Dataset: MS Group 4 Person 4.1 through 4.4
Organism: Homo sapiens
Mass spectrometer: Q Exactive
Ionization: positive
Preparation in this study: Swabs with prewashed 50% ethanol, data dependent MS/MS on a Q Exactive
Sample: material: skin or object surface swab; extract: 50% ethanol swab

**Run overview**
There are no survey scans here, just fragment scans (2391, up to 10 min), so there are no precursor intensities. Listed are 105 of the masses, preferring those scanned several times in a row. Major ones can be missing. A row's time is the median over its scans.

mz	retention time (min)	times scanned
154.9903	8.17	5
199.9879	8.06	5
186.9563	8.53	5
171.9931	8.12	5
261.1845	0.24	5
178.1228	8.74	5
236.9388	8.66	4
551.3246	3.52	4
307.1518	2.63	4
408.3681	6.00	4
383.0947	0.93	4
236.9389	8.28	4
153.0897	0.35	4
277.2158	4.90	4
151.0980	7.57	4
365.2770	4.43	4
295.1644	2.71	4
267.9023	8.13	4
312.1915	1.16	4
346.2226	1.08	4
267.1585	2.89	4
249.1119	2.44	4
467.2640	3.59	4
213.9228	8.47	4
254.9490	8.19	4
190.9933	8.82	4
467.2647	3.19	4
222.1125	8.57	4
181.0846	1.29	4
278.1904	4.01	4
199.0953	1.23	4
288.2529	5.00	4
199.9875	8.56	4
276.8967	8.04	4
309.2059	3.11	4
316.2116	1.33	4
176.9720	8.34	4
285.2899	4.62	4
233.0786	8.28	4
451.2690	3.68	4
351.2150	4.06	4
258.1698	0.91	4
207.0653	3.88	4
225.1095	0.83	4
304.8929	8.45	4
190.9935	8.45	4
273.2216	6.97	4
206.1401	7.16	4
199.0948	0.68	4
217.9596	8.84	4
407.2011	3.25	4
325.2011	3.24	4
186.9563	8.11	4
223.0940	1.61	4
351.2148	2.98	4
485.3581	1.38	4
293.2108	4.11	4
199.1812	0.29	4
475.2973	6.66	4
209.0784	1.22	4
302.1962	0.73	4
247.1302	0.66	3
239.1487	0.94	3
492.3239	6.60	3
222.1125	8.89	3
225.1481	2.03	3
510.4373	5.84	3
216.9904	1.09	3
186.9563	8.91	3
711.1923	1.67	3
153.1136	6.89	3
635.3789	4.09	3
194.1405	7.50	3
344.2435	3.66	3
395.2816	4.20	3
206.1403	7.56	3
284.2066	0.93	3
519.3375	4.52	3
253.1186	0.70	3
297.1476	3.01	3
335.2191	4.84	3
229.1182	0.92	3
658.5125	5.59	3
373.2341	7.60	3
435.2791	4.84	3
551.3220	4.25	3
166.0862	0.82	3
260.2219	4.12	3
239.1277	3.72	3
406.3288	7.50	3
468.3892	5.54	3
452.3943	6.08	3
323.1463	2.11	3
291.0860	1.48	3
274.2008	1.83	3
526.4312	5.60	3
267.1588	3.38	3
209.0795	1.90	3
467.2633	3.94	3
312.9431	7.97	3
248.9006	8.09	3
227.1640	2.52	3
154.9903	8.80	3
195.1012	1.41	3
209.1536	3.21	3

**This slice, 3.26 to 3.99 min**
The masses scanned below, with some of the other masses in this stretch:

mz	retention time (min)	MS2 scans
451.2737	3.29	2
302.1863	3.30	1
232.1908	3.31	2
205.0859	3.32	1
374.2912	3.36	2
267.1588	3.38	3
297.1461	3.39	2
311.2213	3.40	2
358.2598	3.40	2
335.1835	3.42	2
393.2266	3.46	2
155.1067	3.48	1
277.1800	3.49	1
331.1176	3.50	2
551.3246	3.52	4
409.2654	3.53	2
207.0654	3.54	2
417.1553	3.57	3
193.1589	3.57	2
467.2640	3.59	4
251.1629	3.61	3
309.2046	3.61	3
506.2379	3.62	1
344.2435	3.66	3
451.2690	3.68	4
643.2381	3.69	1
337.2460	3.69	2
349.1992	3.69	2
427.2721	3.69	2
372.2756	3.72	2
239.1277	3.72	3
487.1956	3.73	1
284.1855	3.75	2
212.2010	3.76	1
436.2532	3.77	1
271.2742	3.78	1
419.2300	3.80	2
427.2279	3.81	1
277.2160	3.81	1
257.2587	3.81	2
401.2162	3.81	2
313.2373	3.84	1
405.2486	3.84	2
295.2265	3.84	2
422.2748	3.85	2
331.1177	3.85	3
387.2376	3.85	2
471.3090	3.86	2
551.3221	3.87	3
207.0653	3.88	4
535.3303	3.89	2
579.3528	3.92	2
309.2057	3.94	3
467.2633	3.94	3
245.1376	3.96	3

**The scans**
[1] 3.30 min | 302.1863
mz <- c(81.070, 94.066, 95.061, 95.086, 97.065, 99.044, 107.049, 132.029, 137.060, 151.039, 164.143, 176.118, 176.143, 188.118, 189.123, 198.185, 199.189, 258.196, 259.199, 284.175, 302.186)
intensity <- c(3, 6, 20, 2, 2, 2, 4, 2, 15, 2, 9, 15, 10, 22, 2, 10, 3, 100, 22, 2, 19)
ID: Ion C17H24N3O2+; neutral C17H23N3O2, RDBE 8; structure open.
Annotated peaks: 302.186 = precursor; 258.196 = C16H24N3+ (CO2 lost); 188.118 = C11H14N3+ (C6H10O2 lost); 176.143 = C12H18N+ (C5H6N2O2 lost); 176.118 = C10H14N3+ (C7H10O2 lost); 164.143 = C11H18N+ (C6H6N2O2 lost); 137.060 = C8H9O2+ (C9H15N3 lost); 95.061 = C5H7N2+; 94.066 = C6H8N+

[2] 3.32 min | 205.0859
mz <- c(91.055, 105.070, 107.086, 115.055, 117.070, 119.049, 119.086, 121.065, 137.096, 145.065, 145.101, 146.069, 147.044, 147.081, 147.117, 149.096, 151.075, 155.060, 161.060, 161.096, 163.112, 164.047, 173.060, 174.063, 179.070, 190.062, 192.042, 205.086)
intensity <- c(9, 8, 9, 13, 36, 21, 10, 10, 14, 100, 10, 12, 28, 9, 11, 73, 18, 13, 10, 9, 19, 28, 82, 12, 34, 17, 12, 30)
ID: Ion formula C12H13O3+; adduct and structure open. Estimated probability 1.00.
Annotated peaks: 205.086 = precursor; 190.062 = C11H10O3+•; 179.070 = C10H11O3+ (C2H2 lost); 173.060 = C11H9O2+ (CH4O lost); 164.047 = C9H8O3+•; 161.096 = C11H13O+ (CO2 lost); 161.060 = C10H9O2+ (C2H4O lost); 151.075 = C9H11O2+ (C3H2O lost); 149.096 = C10H13O+ (C2O2 lost); 147.081 = C10H11O+ (C2H2O2 lost); 147.044 = C9H7O2+ (C3H6O lost); 145.065 = C10H9O+ (C2H4O2 lost); 121.065 = C8H9O+ (C4H4O2 lost); 119.086 = C9H11+ (C3H2O3 lost); 119.049 = C8H7O+ (C4H6O2 lost); 117.070 = C9H9+ (C3H4O3 lost); 115.055 = C9H7+ (C3H6O3 lost); 107.086 = C8H11+ (C4H2O3 lost); 105.070 = C8H9+ (C4H4O3 lost); 91.055 = C7H7+ (C5H6O3 lost)

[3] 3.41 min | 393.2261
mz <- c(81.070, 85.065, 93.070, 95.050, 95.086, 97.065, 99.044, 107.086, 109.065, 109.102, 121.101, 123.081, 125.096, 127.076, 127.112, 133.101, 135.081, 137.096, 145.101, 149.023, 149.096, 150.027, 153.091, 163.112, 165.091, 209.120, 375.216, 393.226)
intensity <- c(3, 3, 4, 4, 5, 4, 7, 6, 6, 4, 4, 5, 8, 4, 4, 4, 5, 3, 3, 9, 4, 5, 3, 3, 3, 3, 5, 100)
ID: Formula only (level 4): ion C22H33O6+; adduct uncertain.
Annotated peaks: 393.226 = precursor; 375.216 = C22H31O5+ (H2O lost); 165.091 = C10H13O2+; 163.112 = C11H15O+; 153.091 = C9H13O2+; 149.096 = C10H13O+; 149.023 = C8H5O3+; 145.101 = C11H13+; 137.096 = C9H13O+; 135.081 = C9H11O+; 133.101 = C10H13+; 127.112 = C8H15O+; 127.076 = C7H11O2+; 125.096 = C8H13O+; 123.081 = C8H11O+; 121.101 = C9H13+; 109.102 = C8H13+; 109.065 = C7H9O+; 107.086 = C8H11+; 99.044 = C5H7O2+; 97.065 = C6H9O+; 95.086 = C7H11+; 95.050 = C6H7O+; 93.070 = C7H9+; 85.065 = C5H9O+; 81.070 = C6H9+

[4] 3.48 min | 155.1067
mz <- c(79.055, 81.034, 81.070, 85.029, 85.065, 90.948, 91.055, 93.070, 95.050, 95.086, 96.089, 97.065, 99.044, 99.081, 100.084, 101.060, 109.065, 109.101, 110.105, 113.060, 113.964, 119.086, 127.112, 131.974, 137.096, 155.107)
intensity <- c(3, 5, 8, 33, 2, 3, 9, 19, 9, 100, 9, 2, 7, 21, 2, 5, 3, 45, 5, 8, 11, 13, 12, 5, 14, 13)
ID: Ion formula C9H15O2+; adduct and structure open. Estimated probability 1.00.
Annotated peaks: 155.107 = precursor; 137.096 = C9H13O+ (H2O lost); 127.112 = C8H15O+ (CO lost); 119.086 = C9H11+ (2 H2O lost); 113.060 = C6H9O2+ (C3H6 lost); 109.101 = C8H13+ (CH2O2 lost); 101.060 = C5H9O2+ (C4H6 lost); 99.081 = C6H11O+ (C3H4O lost); 99.044 = C5H7O2+ (C4H8 lost); 95.086 = C7H11+ (C2H4O2 lost); 95.050 = C6H7O+ (C3H8O lost); 93.070 = C7H9+ (C2H6O2 lost); 91.055 = C7H7+; 85.029 = C4H5O2+ (C5H10 lost); 81.070 = C6H9+ (C3H6O2 lost); 81.034 = C5H5O+ (C4H10O lost)

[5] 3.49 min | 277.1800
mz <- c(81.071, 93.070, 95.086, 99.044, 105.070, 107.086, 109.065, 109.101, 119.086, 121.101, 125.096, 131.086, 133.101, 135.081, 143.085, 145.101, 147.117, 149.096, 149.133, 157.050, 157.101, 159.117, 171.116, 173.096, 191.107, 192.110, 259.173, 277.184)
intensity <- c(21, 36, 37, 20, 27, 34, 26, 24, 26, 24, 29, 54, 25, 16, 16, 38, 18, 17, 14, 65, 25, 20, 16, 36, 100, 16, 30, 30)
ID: Ion formula C17H25O3+; adduct and structure open. Estimated probability 0.99.
Annotated peaks: 191.107 = C12H15O2+ (C5H10O lost); 173.096 = C12H13O+ (C5H12O2 lost); 171.116 = C13H15+ (C4H10O3 lost); 159.117 = C12H15+ (C5H10O3 lost); 157.101 = C12H13+ (C5H12O3 lost); 149.133 = C11H17+ (C6H8O3 lost); 149.096 = C10H13O+ (C7H12O2 lost); 147.117 = C11H15+ (C6H10O3 lost); 145.101 = C11H13+ (C6H12O3 lost); 143.085 = C11H11+ (C6H14O3 lost); 135.081 = C9H11O+ (C8H14O2 lost); 133.101 = C10H13+ (C7H12O3 lost); 131.086 = C10H11+ (C7H14O3 lost); 125.096 = C8H13O+ (C9H12O2 lost); 121.101 = C9H13+ (C8H12O3 lost); 119.086 = C9H11+ (C8H14O3 lost); 109.101 = C8H13+ (C9H12O3 lost); 109.065 = C7H9O+ (C10H16O2 lost); 107.086 = C8H11+ (C9H14O3 lost); 105.070 = C8H9+ (C9H16O3 lost); 99.044 = C5H7O2+ (C12H18O lost); 95.086 = C7H11+ (C10H14O3 lost); 93.070 = C7H9+ (C10H16O3 lost); 81.071 = C6H9+ (C11H16O3 lost)

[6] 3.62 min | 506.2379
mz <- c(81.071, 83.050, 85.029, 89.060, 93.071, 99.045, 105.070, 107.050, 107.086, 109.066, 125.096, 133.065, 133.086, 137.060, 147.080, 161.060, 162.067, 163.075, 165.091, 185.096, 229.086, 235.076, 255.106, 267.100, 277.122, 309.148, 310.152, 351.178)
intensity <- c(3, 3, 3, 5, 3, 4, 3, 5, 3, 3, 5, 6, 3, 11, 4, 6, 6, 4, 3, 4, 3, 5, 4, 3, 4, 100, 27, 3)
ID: Likely formula C26H32O9 ([M+NH4]+, ion C26H36NO9+). Estimated probability 0.97.
Annotated peaks: 309.148 = C20H21O3+ (C6H15NO6 lost); 277.122 = C19H17O2+; 235.076 = C16H11O2+; 185.096 = C13H13O+; 161.060 = C10H9O2+; 137.060 = C8H9O2+; 133.065 = C9H9O+; 125.096 = C8H13O+; 107.050 = C7H7O+; 89.060 = C4H9O2+

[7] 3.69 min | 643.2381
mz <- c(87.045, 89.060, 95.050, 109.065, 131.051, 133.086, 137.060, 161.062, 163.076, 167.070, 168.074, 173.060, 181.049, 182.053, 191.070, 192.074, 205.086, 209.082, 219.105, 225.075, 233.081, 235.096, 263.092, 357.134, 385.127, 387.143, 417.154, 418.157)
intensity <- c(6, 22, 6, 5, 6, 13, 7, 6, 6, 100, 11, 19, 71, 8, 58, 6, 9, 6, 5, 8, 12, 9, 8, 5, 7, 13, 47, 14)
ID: Likely formula C33H38O13 ([M+H]+, ion C33H39O13+). Estimated probability 0.89.
Annotated peaks: 417.154 = C22H25O8+; 387.143 = C21H23O7+; 357.134 = C20H21O6+; 263.092 = C14H15O5+; 235.096 = C13H15O4+; 233.081 = C13H13O4+; 225.075 = C11H13O5+; 209.082 = C11H13O4+; 205.086 = C12H13O3+; 191.070 = C11H11O3+; 181.049 = C9H9O4+; 173.060 = C11H9O2+; 167.070 = C9H11O3+; 163.076 = C10H11O2+; 137.060 = C8H9O2+; 133.086 = C6H13O3+; 109.065 = C7H9O+; 95.050 = C6H7O+; 89.060 = C4H9O2+; 87.045 = C4H7O2+

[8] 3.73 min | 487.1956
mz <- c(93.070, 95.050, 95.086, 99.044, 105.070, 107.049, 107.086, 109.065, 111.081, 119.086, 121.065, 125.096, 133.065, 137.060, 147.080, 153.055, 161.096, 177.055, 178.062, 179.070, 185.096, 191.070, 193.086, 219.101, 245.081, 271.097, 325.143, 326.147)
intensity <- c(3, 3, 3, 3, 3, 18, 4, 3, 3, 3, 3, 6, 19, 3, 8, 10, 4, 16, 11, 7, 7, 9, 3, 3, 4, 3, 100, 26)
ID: Formula only (level 4): ion C26H31O9+; adduct uncertain.
Annotated peaks: 325.143 = C20H21O4+ (C6H10O5 lost); 245.081 = C14H13O4+; 191.070 = C11H11O3+; 185.096 = C13H13O+; 179.070 = C10H11O3+; 178.062 = C10H10O3+•; 177.055 = C10H9O3+; 153.055 = C8H9O3+; 147.080 = C10H11O+; 133.065 = C9H9O+; 125.096 = C8H13O+; 107.049 = C7H7O+

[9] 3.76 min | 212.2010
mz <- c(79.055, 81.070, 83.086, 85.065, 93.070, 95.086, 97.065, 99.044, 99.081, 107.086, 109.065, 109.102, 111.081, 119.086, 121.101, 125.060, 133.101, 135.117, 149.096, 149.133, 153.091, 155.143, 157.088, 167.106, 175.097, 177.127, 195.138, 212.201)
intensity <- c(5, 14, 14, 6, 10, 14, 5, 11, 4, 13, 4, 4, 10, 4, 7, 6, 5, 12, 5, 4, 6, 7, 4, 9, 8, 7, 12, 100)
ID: Ion formula C13H26NO+; adduct and structure open.

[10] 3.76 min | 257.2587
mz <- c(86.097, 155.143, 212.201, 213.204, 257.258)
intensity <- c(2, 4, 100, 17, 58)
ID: [M+H]+ of C15H32N2O, probably N-[3-(dimethylamino)propyl]decanamide, CCCCCCCCCC(=O)NCCCN(C)C. Estimated probability 0.79.
Annotated peaks: 257.258 = precursor; 212.201 = C13H26NO+ (C2H7N lost)
Ranked candidates for C15H32N2O [M+H]+: N-[3-(dimethylamino)propyl]decanamide, CCCCCCCCCC(=O)NCCCN(C)C 79%; none of these 21%

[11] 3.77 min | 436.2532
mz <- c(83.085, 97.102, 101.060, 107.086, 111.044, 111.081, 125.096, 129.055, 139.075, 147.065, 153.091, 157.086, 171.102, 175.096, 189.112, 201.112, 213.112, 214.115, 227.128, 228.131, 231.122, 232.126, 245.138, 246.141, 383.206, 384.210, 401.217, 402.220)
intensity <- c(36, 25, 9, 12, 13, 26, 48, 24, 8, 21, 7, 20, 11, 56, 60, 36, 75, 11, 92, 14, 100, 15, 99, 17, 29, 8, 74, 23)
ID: Ion formula probably C20H38NO9+.
Annotated peaks: 401.217 = C20H33O8+ (H2O + NH3 lost); 383.206 = C20H31O7+ (2 H2O + NH3 lost); 245.138 = C12H21O5+ (C8H17NO4 lost); 231.122 = C11H19O5+; 227.128 = C12H19O4+; 213.112 = C11H17O4+; 201.112 = C10H17O4+; 189.112 = C9H17O4+; 175.096 = C8H15O4+; 171.102 = C9H15O3+; 157.086 = C8H13O3+; 153.091 = C9H13O2+; 147.065 = C6H11O4+; 139.075 = C8H11O2+; 129.055 = C6H9O3+; 125.096 = C8H13O+; 111.081 = C7H11O+; 111.044 = C6H7O2+; 107.086 = C8H11+; 101.060 = C5H9O2+; 97.102 = C7H13+; 83.085 = C6H11+

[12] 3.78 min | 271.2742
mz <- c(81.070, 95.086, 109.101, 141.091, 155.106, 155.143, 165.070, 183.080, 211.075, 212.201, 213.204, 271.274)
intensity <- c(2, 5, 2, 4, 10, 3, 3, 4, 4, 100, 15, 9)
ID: Likely formula C16H35N2O ([M]+, ion C16H35N2O+). Estimated probability 0.87.
Annotated peaks: 271.274 = precursor; 212.201 = C13H26NO+ (C3H9N lost); 95.086 = C7H11+
Ranked candidates for C16H35N2O [M]+: 3-(decanoylamino)propyl-trimethylazanium, CCCCCCCCCC(=O)NCCC[N+](C)(C)C 35%; none of these 65%

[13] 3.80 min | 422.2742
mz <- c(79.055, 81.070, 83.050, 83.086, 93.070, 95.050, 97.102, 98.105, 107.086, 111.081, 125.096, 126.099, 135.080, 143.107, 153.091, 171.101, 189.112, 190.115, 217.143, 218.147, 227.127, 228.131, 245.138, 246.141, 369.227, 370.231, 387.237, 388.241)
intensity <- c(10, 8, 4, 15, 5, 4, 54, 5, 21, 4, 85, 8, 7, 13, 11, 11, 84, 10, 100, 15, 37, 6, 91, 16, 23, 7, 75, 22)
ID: Ion formula probably C20H40NO8+.
Annotated peaks: 387.237 = C20H35O7+ (H2O + NH3 lost); 369.227 = C20H33O6+ (2 H2O + NH3 lost); 245.138 = C12H21O5+ (C8H19NO3 lost); 227.127 = C12H19O4+; 217.143 = C11H21O4+; 189.112 = C9H17O4+; 171.101 = C9H15O3+; 153.091 = C9H13O2+; 143.107 = C8H15O2+; 135.080 = C9H11O+; 125.096 = C8H13O+; 107.086 = C8H11+; 97.102 = C7H13+; 93.070 = C7H9+; 83.086 = C6H11+; 81.070 = C6H9+; 79.055 = C6H7+

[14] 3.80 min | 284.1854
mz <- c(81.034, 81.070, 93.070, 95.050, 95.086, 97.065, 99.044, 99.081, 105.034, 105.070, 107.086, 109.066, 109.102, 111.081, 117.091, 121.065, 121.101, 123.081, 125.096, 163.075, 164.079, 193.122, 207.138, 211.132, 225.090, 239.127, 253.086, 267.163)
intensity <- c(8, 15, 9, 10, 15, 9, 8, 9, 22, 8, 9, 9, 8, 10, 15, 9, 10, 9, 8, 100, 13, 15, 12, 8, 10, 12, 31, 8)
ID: Ion formula probably C15H26NO4+. Much of the strong signal is not assigned to this ion.

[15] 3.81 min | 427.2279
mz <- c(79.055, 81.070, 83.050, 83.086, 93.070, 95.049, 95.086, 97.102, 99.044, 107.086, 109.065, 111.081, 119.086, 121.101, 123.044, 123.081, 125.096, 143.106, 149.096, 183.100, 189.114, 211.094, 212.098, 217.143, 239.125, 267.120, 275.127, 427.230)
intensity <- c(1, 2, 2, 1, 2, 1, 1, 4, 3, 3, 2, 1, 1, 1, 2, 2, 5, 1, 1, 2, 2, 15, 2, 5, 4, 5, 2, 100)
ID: Ion formula probably C20H36NaO8+.
Annotated peaks: 427.230 = precursor; 267.120 = C12H20NaO5+ (C8H16O3 lost); 239.125 = C11H20NaO4+ (C9H16O4 lost); 217.143 = C11H21O4+; 211.094 = C9H16NaO4+; 183.100 = C8H16NaO3+; 149.096 = C10H13O+; 143.106 = C8H15O2+; 125.096 = C8H13O+; 123.081 = C8H11O+; 123.044 = C7H7O2+; 121.101 = C9H13+; 119.086 = C9H11+; 111.081 = C7H11O+; 109.065 = C7H9O+; 107.086 = C8H11+; 99.044 = C5H7O2+; 97.102 = C7H13+; 95.086 = C7H11+; 95.049 = C6H7O+; 93.070 = C7H9+; 83.086 = C6H11+; 83.050 = C5H7O+; 81.070 = C6H9+; 79.055 = C6H7+

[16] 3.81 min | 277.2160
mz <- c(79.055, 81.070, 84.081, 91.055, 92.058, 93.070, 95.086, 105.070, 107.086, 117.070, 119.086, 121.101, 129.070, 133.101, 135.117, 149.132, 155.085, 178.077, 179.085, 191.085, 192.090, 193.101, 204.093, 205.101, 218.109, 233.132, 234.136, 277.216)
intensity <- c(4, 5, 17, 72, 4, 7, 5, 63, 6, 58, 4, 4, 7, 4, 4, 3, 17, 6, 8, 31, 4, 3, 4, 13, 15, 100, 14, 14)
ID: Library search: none. No confident formula. Fragments with one fitting formula: 117.070 C9H9+, 107.086 C8H11+, 105.070 C8H9+, 93.070 C7H9+, 91.055 C7H7+, 84.081 C5H10N+. Often a marker: 91.055 (benzyl or tropylium), 84.081 (lysine or pipecolate immonium); isomers are possible.

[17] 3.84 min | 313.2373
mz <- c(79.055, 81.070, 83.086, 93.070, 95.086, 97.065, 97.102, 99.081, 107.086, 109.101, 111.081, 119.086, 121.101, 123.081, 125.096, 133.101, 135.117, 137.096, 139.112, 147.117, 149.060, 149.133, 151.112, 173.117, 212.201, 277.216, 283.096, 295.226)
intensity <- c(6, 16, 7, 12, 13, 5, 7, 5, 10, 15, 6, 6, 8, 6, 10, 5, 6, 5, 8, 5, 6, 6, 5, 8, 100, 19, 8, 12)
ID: Likely formula C18H32O4 ([M+H]+, ion C18H33O4+). Much of the strong signal is not assigned to this ion.

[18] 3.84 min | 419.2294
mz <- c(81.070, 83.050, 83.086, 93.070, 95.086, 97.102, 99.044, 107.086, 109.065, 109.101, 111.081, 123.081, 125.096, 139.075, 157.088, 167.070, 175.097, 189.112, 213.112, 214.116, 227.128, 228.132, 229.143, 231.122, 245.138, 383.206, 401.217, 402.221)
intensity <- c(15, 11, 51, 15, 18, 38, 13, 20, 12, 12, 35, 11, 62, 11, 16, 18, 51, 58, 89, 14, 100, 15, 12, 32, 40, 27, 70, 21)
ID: Ion formula probably C20H35O9+.
Annotated peaks: 401.217 = C20H33O8+ (H2O lost); 383.206 = C20H31O7+ (2 H2O lost); 245.138 = C12H21O5+ (C8H14O4 lost); 231.122 = C11H19O5+ (C9H16O4 lost); 229.143 = C12H21O4+ (C8H14O5 lost); 227.128 = C12H19O4+ (C8H16O5 lost); 213.112 = C11H17O4+; 189.112 = C9H17O4+; 175.097 = C8H15O4+; 167.070 = C9H11O3+; 139.075 = C8H11O2+; 125.096 = C8H13O+; 123.081 = C8H11O+; 111.081 = C7H11O+; 109.101 = C8H13+; 109.065 = C7H9O+; 107.086 = C8H11+; 99.044 = C5H7O2+; 97.102 = C7H13+; 95.086 = C7H11+; 93.070 = C7H9+; 83.086 = C6H11+; 83.050 = C5H7O+; 81.070 = C6H9+

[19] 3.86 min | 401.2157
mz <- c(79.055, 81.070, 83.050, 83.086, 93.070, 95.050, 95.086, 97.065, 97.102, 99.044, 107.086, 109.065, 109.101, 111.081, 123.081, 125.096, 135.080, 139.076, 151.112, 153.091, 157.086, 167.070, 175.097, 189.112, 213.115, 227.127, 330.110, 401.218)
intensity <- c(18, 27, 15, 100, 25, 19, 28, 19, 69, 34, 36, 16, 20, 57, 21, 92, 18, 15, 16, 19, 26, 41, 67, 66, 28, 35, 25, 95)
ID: Ion formula probably C20H33O8+. This ion alone may not settle the call. Estimated probability 0.79.
Annotated peaks: 401.218 = precursor; 227.127 = C12H19O4+ (C8H14O4 lost); 189.112 = C9H17O4+; 175.097 = C8H15O4+; 167.070 = C9H11O3+; 157.086 = C8H13O3+; 153.091 = C9H13O2+; 151.112 = C10H15O+; 139.076 = C8H11O2+; 135.080 = C9H11O+; 125.096 = C8H13O+; 123.081 = C8H11O+; 111.081 = C7H11O+; 109.101 = C8H13+; 109.065 = C7H9O+; 107.086 = C8H11+; 99.044 = C5H7O2+; 97.102 = C7H13+; 97.065 = C6H9O+; 95.086 = C7H11+; 95.050 = C6H7O+; 93.070 = C7H9+; 83.086 = C6H11+; 83.050 = C5H7O+; 81.070 = C6H9+; 79.055 = C6H7+

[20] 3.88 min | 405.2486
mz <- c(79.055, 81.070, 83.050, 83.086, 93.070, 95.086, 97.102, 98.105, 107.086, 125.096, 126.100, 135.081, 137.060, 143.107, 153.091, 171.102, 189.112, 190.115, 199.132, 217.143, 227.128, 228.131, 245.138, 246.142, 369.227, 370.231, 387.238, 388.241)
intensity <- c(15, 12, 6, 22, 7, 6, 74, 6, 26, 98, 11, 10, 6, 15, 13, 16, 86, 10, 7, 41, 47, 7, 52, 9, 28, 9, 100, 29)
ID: Ion formula probably C20H37O8+.
Annotated peaks: 387.238 = C20H35O7+ (H2O lost); 369.227 = C20H33O6+ (2 H2O lost); 245.138 = C12H21O5+ (C8H16O3 lost); 227.128 = C12H19O4+ (C8H18O4 lost); 217.143 = C11H21O4+ (C9H16O4 lost); 199.132 = C11H19O3+; 189.112 = C9H17O4+; 171.102 = C9H15O3+; 153.091 = C9H13O2+; 143.107 = C8H15O2+; 137.060 = C8H9O2+; 135.081 = C9H11O+; 125.096 = C8H13O+; 107.086 = C8H11+; 97.102 = C7H13+; 95.086 = C7H11+; 93.070 = C7H9+; 83.086 = C6H11+; 83.050 = C5H7O+; 81.070 = C6H9+; 79.055 = C6H7+

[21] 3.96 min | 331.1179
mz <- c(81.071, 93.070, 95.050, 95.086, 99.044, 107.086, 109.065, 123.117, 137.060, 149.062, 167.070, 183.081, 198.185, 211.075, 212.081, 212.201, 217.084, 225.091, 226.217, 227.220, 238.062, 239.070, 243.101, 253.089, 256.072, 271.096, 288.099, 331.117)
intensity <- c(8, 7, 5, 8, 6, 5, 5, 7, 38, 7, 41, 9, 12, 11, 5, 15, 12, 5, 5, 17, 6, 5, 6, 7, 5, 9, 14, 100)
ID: Likely formula C18H18O6 ([M+H]+, ion C18H19O6+). Estimated probability 0.78.
Annotated peaks: 331.117 = precursor; 288.099 = C16H16O5+•; 271.096 = C16H15O4+ (C2H4O2 lost); 256.072 = C15H12O4+•; 243.101 = C15H15O3+ (C3H4O3 lost); 239.070 = C15H11O3+ (C3H8O3 lost); 238.062 = C15H10O3+•; 225.091 = C15H13O2+ (C3H6O4 lost); 211.075 = C14H11O2+ (C4H8O4 lost); 183.081 = C13H11O+ (C5H8O5 lost); 167.070 = C9H11O3+ (C9H8O3 lost); 137.060 = C8H9O2+ (C10H10O4 lost); 109.065 = C7H9O+; 107.086 = C8H11+; 99.044 = C5H7O2+; 95.086 = C7H11+; 95.050 = C6H7O+; 93.070 = C7H9+; 81.071 = C6H9+

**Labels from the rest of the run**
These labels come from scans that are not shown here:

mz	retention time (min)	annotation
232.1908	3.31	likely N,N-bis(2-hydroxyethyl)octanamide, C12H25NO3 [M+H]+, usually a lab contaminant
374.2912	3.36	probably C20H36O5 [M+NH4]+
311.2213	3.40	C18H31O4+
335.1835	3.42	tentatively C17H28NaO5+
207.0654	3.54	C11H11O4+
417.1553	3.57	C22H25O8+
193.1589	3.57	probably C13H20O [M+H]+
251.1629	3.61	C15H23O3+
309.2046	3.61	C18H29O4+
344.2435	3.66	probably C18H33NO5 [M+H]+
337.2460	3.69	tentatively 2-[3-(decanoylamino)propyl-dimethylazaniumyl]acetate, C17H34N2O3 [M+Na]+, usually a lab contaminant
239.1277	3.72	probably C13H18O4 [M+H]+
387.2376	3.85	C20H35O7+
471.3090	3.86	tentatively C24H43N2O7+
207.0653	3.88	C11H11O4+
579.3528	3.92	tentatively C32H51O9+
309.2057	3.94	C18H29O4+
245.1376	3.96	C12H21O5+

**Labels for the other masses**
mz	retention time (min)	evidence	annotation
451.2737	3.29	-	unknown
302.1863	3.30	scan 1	C17H24N3O2+
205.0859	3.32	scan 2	C12H13O3+
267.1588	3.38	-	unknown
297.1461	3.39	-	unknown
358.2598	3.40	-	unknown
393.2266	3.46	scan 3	C22H33O6+
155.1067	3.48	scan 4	C9H15O2+
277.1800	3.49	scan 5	C17H25O3+
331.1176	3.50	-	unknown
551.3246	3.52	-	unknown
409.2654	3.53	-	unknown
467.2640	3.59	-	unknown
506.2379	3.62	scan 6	probably C26H32O9 [M+NH4]+
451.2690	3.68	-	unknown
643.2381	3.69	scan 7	probably C33H38O13 [M+H]+
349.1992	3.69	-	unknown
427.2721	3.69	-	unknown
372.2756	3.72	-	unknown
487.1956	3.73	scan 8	C26H31O9+
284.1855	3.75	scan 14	tentatively C15H26NO4+ (the spectrum may be mixed)
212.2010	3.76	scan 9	probably C13H26NO+
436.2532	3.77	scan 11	tentatively C20H38NO9+
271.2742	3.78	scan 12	probably C16H35N2O [M]+
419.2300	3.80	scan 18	tentatively C20H35O9+
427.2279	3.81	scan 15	tentatively C20H36NaO8+
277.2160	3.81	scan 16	unknown
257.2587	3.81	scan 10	likely N-[3-(dimethylamino)propyl]decanamide, C15H32N2O [M+H]+, usually a lab contaminant
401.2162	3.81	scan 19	tentatively C20H33O8+
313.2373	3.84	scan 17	probably C18H32O4 [M+H]+ (the spectrum may be mixed)
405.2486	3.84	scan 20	tentatively C20H37O8+
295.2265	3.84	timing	probably [M+H-H2O]+ of the molecule that gives 313.2373 (C18H32O4)
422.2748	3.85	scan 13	tentatively C20H40NO8+
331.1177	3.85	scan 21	probably C18H18O6 [M+H]+
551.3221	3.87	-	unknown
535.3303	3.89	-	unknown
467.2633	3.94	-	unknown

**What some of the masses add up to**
- At 3.84 min, 2 masses probably come from one molecule, C18H32O4: 313.2373 [M+H]+ and 295.2265 [M+H-H2O]+.